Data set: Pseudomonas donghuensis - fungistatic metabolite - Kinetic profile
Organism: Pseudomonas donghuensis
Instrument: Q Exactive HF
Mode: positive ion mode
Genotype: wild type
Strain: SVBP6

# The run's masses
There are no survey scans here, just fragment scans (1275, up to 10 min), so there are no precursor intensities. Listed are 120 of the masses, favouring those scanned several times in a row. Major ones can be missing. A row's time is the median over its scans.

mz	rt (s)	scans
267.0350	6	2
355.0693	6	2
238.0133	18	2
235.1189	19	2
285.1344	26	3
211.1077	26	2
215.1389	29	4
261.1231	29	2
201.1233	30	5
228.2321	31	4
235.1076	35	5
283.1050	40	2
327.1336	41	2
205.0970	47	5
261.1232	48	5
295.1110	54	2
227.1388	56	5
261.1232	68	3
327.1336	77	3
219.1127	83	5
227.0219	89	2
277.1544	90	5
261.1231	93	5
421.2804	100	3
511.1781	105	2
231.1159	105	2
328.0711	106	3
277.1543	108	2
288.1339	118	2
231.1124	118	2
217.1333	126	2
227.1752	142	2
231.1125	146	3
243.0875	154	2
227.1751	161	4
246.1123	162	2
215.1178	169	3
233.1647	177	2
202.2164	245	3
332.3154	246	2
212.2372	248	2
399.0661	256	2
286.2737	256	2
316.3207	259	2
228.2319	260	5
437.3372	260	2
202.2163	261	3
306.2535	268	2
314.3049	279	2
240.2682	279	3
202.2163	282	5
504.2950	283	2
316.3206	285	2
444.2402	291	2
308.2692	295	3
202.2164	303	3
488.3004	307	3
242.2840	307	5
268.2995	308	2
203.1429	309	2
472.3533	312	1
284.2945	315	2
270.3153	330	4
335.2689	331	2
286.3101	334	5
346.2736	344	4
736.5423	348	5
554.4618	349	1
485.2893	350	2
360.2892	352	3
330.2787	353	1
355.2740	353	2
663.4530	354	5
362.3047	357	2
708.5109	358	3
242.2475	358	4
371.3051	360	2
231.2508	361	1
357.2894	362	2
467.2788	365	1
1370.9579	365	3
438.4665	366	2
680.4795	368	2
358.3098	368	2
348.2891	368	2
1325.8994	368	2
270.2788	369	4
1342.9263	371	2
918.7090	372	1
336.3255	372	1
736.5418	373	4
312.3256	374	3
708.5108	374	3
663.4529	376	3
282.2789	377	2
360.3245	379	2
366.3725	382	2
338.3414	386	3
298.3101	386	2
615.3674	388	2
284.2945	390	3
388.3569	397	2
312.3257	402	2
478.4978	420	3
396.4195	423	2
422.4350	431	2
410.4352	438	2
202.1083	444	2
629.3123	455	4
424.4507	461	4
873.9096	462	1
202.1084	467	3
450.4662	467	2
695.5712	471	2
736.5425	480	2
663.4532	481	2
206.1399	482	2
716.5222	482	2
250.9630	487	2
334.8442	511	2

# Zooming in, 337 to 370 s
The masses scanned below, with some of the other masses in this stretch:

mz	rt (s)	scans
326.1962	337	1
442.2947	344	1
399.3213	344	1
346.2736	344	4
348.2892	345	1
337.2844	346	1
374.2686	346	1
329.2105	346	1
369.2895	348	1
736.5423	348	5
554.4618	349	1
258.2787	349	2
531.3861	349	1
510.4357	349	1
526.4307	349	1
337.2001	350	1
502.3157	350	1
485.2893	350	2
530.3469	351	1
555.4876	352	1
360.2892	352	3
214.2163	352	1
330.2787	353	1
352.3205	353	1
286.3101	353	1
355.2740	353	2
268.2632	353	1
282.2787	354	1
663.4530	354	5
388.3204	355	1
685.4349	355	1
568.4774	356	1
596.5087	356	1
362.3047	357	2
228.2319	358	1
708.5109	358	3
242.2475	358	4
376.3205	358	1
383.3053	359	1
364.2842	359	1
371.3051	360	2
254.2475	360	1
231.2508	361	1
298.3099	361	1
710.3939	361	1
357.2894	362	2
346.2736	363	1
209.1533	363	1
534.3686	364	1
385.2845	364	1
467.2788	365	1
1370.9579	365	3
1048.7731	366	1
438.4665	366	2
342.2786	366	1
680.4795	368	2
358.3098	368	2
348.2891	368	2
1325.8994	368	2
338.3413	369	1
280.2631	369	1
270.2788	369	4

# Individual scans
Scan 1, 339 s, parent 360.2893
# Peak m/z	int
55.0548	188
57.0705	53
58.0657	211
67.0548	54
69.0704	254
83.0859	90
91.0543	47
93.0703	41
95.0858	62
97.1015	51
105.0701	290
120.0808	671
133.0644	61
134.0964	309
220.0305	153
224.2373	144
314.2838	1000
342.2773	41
Ion C23H38NO2+, likely [M+H]+ of C23H37NO2; structure open.
Peaks:
55.0548 C4H7+
57.0705 C4H9+
58.0657 C3H8N+
67.0548 C5H7+
69.0704 C5H9+
83.0859 C6H11+
91.0543 C7H7+
93.0703 C7H9+
95.0858 C7H11+
97.1015 C7H13+
105.0701 C8H9+
120.0808 C8H10N+
133.0644 C9H9O+
134.0964 C9H12N+
224.2373 C15H30N+
314.2838 C22H36N+ (CH2O2 lost)

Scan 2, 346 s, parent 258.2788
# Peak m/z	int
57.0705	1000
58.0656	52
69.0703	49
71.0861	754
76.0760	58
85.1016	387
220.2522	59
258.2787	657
Ion formula C16H36NO+; adduct and structure open.
Peaks:
57.0705 C4H9+
58.0656 C3H8N+
69.0703 C5H9+
71.0861 C5H11+
76.0760 C3H10NO+
85.1016 C6H13+
258.2787 C16H36NO+ precursor

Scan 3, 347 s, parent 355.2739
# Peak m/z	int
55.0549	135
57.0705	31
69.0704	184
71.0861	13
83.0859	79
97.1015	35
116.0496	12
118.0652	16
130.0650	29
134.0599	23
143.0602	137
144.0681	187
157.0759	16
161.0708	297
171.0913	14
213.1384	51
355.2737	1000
Ion formula probably C23H35N2O+.
Peaks:
55.0549 C4H7+
57.0705 C4H9+
69.0704 C5H9+
71.0861 C5H11+
83.0859 C6H11+
97.1015 C7H13+
116.0496 C8H6N+
118.0652 C8H8N+
130.0650 C9H8N+
134.0599 C8H8NO+
143.0602 C9H7N2+
144.0681 C9H8N2+•
157.0759 C10H9N2+
161.0708 C9H9N2O+
171.0913 C11H11N2+
213.1384 C14H17N2+
355.2737 C23H35N2O+ precursor

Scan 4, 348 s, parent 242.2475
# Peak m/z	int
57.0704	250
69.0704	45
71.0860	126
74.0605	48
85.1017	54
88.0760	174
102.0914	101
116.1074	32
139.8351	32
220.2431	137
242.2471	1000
Ion C15H32NO+, likely [M+H]+ of C15H31NO; structure open.
Ranked candidates for C15H31NO [M+H]+:
Pentadecanamide, CCCCCCCCCCCCCCC(N)=O: 21%
N-tridecylacetamide, CCCCCCCCCCCCCNC(C)=O: 6%
none of these: 73%
Peaks:
57.0704 C4H9+
69.0704 C5H9+
71.0860 C5H11+
74.0605 C3H8NO+
85.1017 C6H13+
88.0760 C4H10NO+
102.0914 C5H12NO+
116.1074 C6H14NO+
242.2471 C15H32NO+ precursor

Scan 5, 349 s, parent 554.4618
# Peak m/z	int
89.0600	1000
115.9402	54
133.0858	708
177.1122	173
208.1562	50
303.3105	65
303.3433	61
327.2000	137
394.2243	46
Ion C29H64NO8+, likely [M+NH4]+ of C29H60O8; structure open.
Ranked candidates for C29H60O8 [M+NH4]+:
CCCCCCCCCCCCCCCOCCOCCOCCOCCOCCOCCOCCO: 24%
CCCCCCCCCCCCCC(C)OCCOCCOCCOCCOCCOCCOCCO (in silico): 6%
none of these: 70%

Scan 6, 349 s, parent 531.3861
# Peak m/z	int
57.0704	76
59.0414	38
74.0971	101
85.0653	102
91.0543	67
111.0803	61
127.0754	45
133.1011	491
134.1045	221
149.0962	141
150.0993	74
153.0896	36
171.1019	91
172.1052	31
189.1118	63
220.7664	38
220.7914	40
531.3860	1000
Ion C27H56NaO8+, likely [M+Na]+ of C27H56O8; structure open. Likely class: Organooxygen compounds. Another ion of the same compound would help confirm this.
Peaks:
57.0704 C4H9+
85.0653 C5H9O+
91.0543 C7H7+
111.0803 C7H11O+
127.0754 C7H11O2+
133.1011 C10H13+
149.0962 C10H13O+
153.0896 C7H14NaO2+
171.1019 C9H15O3+
189.1118 C9H17O4+
531.3860 C27H56NaO8+ precursor

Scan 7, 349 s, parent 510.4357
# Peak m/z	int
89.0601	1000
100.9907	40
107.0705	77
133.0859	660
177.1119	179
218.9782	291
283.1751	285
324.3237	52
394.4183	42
Ion C27H60NO7+, likely [M+NH4]+ of C27H56O7; structure open.
Ranked candidates for C27H56O7 [M+NH4]+:
CCCCCCCCCCCCCCCOCCOCCOCCOCCOCCOCCO: 36%
CCCCCCCCCCCCCC(C)OCCOCCOCCOCCOCCOCCO (in silico): 7%
none of these: 57%
Peaks:
107.0705 C4H11O3+
283.1751 C12H27O7+

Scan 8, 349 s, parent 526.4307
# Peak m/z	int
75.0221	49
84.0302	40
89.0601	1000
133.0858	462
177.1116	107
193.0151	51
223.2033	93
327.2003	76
Elutes with scan 6, and the two masses fit one molecule, C27H56O8, as [M+Na]+ there and [M+NH4]+ here. That would make the ion C27H60NO8+.
Ranked candidates for C27H56O8 [M+NH4]+:
CCCCCCCCCCCCCOCCOCCOCCOCCOCCOCCOCCO: 19%
CCCCCCCCCCCC(C)OCCOCCOCCOCCOCCOCCOCCO (in silico): 10%
none of these: 71%

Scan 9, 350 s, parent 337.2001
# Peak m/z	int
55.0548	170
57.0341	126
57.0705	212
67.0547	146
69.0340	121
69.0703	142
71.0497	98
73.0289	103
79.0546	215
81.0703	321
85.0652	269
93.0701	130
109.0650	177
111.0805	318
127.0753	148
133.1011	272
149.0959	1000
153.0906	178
Ion C19H29O5+, likely [M+H]+ of C19H28O5; structure open.
Peaks:
55.0548 C4H7+
57.0341 C3H5O+
57.0705 C4H9+
67.0547 C5H7+
69.0340 C4H5O+
69.0703 C5H9+
71.0497 C4H7O+
73.0289 C3H5O2+
79.0546 C6H7+
81.0703 C6H9+
85.0652 C5H9O+
93.0701 C7H9+
109.0650 C7H9O+
111.0805 C7H11O+
127.0753 C7H11O2+
133.1011 C10H13+
149.0959 C10H13O+
153.0906 C9H13O2+

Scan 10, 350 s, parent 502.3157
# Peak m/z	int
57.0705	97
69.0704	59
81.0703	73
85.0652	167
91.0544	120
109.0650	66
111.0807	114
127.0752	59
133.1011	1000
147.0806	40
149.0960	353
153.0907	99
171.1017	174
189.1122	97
[M+NH4]+ of C29H40O6; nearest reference CCCc1ccc(C2OC(C(O)CO)C3OC(c4ccc(CCC)cc4)OC(CCC)C3O2)cc1, or a close isomer. Class: Benzenoids > Benzene and substituted derivatives.
Peaks:
85.0652 C5H9O+
91.0544 C7H7+
109.0650 C7H9O+
133.1011 C10H13+
147.0806 C10H11O+
149.0960 C10H13O+
153.0907 C9H13O2+
171.1017 C9H15O3+
189.1122 C9H17O4+

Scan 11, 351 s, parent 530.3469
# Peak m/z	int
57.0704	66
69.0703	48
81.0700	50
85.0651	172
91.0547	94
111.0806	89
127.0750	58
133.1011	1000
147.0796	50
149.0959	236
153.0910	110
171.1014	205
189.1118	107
Ion formula C31H48NO6+; adduct and structure open. Likely class: Benzene and substituted derivatives.
Peaks:
57.0704 C4H9+
69.0703 C5H9+
81.0700 C6H9+
85.0651 C5H9O+
91.0547 C7H7+
111.0806 C7H11O+
127.0750 C7H11O2+
133.1011 C10H13+
147.0796 C10H11O+
149.0959 C10H13O+
153.0910 C9H13O2+
171.1014 C9H15O3+
189.1118 C9H17O4+

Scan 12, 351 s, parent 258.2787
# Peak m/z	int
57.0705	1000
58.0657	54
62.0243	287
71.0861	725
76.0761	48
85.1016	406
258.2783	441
Ion formula C16H36NO+; adduct and structure open.
Peaks:
57.0705 C4H9+
58.0657 C3H8N+
71.0861 C5H11+
76.0761 C3H10NO+
85.1016 C6H13+
258.2783 C16H36NO+ precursor

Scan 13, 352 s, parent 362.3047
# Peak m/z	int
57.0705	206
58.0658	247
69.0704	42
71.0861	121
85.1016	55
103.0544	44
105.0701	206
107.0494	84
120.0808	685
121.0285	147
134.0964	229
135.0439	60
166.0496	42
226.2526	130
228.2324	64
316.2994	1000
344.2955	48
Ion formula C23H40NO2+; adduct and structure open.
Peaks:
57.0705 C4H9+
58.0658 C3H8N+
69.0704 C5H9+
71.0861 C5H11+
85.1016 C6H13+
103.0544 C8H7+
105.0701 C8H9+
107.0494 C7H7O+
120.0808 C8H10N+
121.0285 C7H5O2+
134.0964 C9H12N+
135.0439 C8H7O2+
226.2526 C15H32N+
228.2324 C14H30NO+
316.2994 C22H38N+ (CH2O2 lost)
344.2955 C23H38NO+ (H2O lost)

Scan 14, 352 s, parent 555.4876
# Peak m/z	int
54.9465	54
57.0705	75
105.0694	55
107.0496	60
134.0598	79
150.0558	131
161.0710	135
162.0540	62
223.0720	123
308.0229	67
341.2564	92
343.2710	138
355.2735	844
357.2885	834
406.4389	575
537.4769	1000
Ion formula probably C36H63N2O2+.
Peaks:
57.0705 C4H9+
105.0694 C8H9+
107.0496 C7H7O+
134.0598 C8H8NO+
150.0558 C8H8NO2+
161.0710 C9H9N2O+
355.2735 C23H35N2O+
537.4769 C36H61N2O+ (H2O lost)

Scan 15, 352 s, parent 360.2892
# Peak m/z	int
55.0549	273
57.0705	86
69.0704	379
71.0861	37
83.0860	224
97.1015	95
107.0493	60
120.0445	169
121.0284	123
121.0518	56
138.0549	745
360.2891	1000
Ion formula C23H38NO2+; adduct and structure open.
Peaks:
55.0549 C4H7+
57.0705 C4H9+
69.0704 C5H9+
71.0861 C5H11+
83.0860 C6H11+
97.1015 C7H13+
107.0493 C7H7O+
120.0445 C7H6NO+
121.0284 C7H5O2+
138.0549 C7H8NO2+
360.2891 C23H38NO2+ precursor

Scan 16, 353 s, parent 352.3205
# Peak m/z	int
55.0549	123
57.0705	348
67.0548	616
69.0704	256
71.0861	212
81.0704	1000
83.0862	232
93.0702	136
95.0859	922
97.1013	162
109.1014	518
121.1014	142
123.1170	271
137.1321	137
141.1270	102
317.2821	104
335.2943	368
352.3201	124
Tentatively the lipid FA 22:3 (C22H38O2, [M+NH4]+).
Peaks:
55.0549 C4H7+
57.0705 C4H9+
67.0548 C5H7+
69.0704 C5H9+
71.0861 C5H11+
81.0704 C6H9+
83.0862 C6H11+
93.0702 C7H9+
95.0859 C7H11+
97.1013 C7H13+
109.1014 C8H13+
121.1014 C9H13+
123.1170 C9H15+
137.1321 C10H17+
141.1270 C9H17O+
335.2943 C22H39O2+ (NH3 lost)
352.3201 C22H42NO2+ precursor

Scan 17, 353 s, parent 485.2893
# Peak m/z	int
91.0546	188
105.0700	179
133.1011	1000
Appears at about the same time as scan 10, and the two masses fit one molecule, C29H40O6, as [M+NH4]+ there and [M+H]+ here. Likely CCCc1ccc(C2OC(C(O)CO)C3OC(c4ccc(CCC)cc4)OC(CCC)C3O2)cc1 (C29H40O6, [M+H]+). Likely class: Benzene and substituted derivatives.
Ranked candidates for C29H40O6 [M+H]+:
CCCc1ccc(C2OC(C(O)CO)C3OC(c4ccc(CCC)cc4)OC(CCC)C3O2)cc1: 87%
none of these: 13%
Peaks:
91.0546 C7H7+ benzyl/tropylium
105.0700 C8H9+
133.1011 C10H13+

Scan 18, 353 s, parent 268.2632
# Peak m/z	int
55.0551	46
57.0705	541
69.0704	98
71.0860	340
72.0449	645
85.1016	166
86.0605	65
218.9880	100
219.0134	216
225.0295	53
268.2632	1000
Ion C17H34NO+, likely [M+H]+ of C17H33NO; structure open.
Ranked candidates for C17H33NO [M+H]+:
N-tetradecylprop-2-enamide, C=CC(=O)NCCCCCCCCCCCCCC: 15%
1-isocyanatohexadecane, CCCCCCCCCCCCCCCCN=C=O: 6%
none of these: 79%
Peaks:
55.0551 C4H7+
57.0705 C4H9+
69.0704 C5H9+
71.0860 C5H11+
72.0449 C3H6NO+
85.1016 C6H13+
86.0605 C4H8NO+
268.2632 C17H34NO+ precursor

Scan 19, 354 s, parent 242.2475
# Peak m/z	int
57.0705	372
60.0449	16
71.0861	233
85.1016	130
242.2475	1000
Ion formula C15H32NO+; adduct and structure open.
Peaks:
57.0705 C4H9+
60.0449 C2H6NO+
71.0861 C5H11+
85.1016 C6H13+
242.2475 C15H32NO+ precursor

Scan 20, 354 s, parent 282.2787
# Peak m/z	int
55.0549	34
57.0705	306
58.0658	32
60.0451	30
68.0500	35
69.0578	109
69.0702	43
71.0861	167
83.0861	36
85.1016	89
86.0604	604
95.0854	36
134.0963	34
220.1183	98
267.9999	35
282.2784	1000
Ion C18H36NO+, likely [M+H]+ of C18H35NO; structure open.
Peaks:
55.0549 C4H7+
57.0705 C4H9+
58.0658 C3H8N+
60.0451 C2H6NO+
68.0500 C4H6N+
69.0702 C5H9+
71.0861 C5H11+
83.0861 C6H11+
85.1016 C6H13+
86.0604 C4H8NO+
95.0854 C7H11+
282.2784 C18H36NO+ precursor

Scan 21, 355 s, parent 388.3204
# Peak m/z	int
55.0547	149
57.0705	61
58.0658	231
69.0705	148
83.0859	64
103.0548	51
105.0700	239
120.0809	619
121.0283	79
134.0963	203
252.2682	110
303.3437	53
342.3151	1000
Ion C25H42NO2+, likely [M+H]+ of C25H41NO2; structure open. Likely class: Carboxylic acids and derivatives.
Ranked candidates for C25H41NO2 [M+H]+:
CCCCCCC=CCCCCCCCCNC(Cc1ccccc1)C(=O)O (in silico): 15%
none of these: 85%
Peaks:
55.0547 C4H7+
57.0705 C4H9+
58.0658 C3H8N+
69.0705 C5H9+
83.0859 C6H11+
103.0548 C8H7+
105.0700 C8H9+
120.0809 C8H10N+
121.0283 C7H5O2+
134.0963 C9H12N+
252.2682 C17H34N+
342.3151 C24H40N+ (CH2O2 lost)

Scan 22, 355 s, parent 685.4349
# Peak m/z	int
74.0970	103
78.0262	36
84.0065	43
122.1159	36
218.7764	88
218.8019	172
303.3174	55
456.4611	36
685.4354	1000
Ion formula probably C42H63NaO4P+. Another ion of the same compound would help confirm this.

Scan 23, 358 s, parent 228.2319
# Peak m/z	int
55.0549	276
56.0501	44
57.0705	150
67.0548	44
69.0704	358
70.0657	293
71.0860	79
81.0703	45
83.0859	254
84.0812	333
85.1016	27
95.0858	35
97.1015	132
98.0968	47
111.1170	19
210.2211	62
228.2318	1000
Ion C14H30NO+, likely [M+H]+ of C14H29NO; structure open.
Peaks:
55.0549 C4H7+
56.0501 C3H6N+
57.0705 C4H9+
67.0548 C5H7+
69.0704 C5H9+
70.0657 C4H8N+
71.0860 C5H11+
81.0703 C6H9+
83.0859 C6H11+
84.0812 C5H10N+
85.1016 C6H13+
95.0858 C7H11+
97.1015 C7H13+
98.0968 C6H12N+
111.1170 C8H15+
210.2211 C14H28N+ (H2O lost)
228.2318 C14H30NO+ precursor

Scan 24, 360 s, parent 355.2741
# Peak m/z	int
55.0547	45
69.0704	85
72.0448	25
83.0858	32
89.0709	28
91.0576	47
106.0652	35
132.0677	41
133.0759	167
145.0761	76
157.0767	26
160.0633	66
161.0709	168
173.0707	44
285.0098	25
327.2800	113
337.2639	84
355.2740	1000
Ion formula probably C23H35N2O+.
Peaks:
55.0547 C4H7+
69.0704 C5H9+
72.0448 C3H6NO+
83.0858 C6H11+
89.0709 C3H9N2O+
106.0652 C7H8N+
132.0677 C8H8N2+•
133.0759 C8H9N2+
145.0761 C9H9N2+
157.0767 C10H9N2+
160.0633 C9H8N2O+•
161.0709 C9H9N2O+
173.0707 C10H9N2O+
327.2800 C22H35N2+ (CO lost)
337.2639 C23H33N2+ (H2O lost)
355.2740 C23H35N2O+ precursor

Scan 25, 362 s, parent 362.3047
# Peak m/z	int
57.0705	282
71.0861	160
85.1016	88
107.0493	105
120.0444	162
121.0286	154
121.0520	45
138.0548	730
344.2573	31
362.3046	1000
Ion formula C23H40NO2+; adduct and structure open.
Peaks:
57.0705 C4H9+
71.0861 C5H11+
85.1016 C6H13+
107.0493 C7H7O+
120.0444 C7H6NO+
121.0286 C7H5O2+
138.0548 C7H8NO2+
362.3046 C23H40NO2+ precursor

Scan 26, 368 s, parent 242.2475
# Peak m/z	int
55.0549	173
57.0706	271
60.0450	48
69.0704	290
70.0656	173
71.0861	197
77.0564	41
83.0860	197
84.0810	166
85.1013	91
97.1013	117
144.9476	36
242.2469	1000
Ion C15H32NO+, likely [M+H]+ of C15H31NO; structure open.
Peaks:
55.0549 C4H7+
57.0706 C4H9+
60.0450 C2H6NO+
69.0704 C5H9+
70.0656 C4H8N+
71.0861 C5H11+
83.0860 C6H11+
84.0810 C5H10N+
85.1013 C6H13+
97.1013 C7H13+
242.2469 C15H32NO+ precursor

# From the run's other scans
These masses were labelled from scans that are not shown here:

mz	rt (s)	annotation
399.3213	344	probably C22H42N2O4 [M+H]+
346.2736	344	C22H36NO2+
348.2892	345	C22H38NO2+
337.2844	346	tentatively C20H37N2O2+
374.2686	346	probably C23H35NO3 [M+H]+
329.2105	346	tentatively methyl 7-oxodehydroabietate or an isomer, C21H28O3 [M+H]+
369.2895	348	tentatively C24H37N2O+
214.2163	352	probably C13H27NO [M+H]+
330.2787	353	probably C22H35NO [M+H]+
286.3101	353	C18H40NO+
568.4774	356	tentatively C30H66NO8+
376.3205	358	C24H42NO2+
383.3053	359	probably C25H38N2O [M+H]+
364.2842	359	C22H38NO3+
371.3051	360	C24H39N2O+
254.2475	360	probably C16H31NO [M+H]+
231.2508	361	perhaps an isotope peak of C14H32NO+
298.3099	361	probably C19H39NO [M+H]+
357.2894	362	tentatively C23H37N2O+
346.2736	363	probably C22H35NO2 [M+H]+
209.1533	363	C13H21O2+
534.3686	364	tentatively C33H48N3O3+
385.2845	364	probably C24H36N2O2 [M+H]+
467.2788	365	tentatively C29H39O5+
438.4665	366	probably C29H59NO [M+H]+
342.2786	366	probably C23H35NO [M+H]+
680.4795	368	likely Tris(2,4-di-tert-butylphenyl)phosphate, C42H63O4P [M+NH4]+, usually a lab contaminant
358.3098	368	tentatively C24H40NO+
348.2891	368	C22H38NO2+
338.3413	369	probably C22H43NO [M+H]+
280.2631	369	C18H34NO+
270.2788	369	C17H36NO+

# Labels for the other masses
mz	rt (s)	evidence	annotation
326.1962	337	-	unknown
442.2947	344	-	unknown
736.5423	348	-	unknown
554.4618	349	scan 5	probably C29H60O8 [M+NH4]+
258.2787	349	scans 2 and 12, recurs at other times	C16H36NO+ (perhaps background, or a peak's tail)
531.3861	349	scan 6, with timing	probably [M+Na]+ of the molecule that gives 526.4307 (C27H56O8)
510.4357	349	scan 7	probably C27H56O7 [M+NH4]+
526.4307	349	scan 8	probably C27H56O8 [M+NH4]+
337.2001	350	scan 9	probably C19H28O5 [M+H]+
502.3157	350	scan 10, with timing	probably [M+NH4]+ of the molecule that gives 485.2893 (C29H40O6)
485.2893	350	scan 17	likely CCCc1ccc(C2OC(C(O)CO)C3OC(c4ccc(CCC)cc4)OC(CCC)C3O2)cc1, C29H40O6 [M+H]+
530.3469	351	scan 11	C31H48NO6+
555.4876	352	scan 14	tentatively C36H63N2O2+
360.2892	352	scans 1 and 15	probably C23H37NO2 [M+H]+
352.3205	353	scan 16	tentatively FA 22:3, C22H38O2 [M+NH4]+
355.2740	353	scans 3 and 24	tentatively C23H35N2O+
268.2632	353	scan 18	probably C17H33NO [M+H]+
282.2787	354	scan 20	probably C18H35NO [M+H]+
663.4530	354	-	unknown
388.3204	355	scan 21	probably C25H41NO2 [M+H]+
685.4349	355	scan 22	tentatively C42H63NaO4P+
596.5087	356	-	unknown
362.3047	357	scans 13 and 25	C23H40NO2+
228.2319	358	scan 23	probably C14H29NO [M+H]+
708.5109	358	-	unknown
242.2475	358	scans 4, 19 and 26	probably C15H31NO [M+H]+
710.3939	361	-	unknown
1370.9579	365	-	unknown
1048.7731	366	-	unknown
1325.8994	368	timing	probably [2M+H]+ of the molecule that gives 680.4795 (likely Tris(2,4-di-tert-butylphenyl)phosphate), usually a lab contaminant

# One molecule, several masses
- At 349 s, 2 masses probably come from one molecule, C27H56O8: 526.4307 [M+NH4]+ and 531.3861 [M+Na]+.
- At 350 s, 2 masses probably come from one molecule, likely CCCc1ccc(C2OC(C(O)CO)C3OC(c4ccc(CCC)cc4)OC(CCC)C3O2)cc1 (C29H40O6): 485.2893 [M+H]+ and 502.3157 [M+NH4]+.
- At 368 s, 2 masses probably come from one molecule, likely Tris(2,4-di-tert-butylphenyl)phosphate (C42H63O4P), usually a lab contaminant: 680.4795 [M+NH4]+ and 1325.8994 [2M+H]+.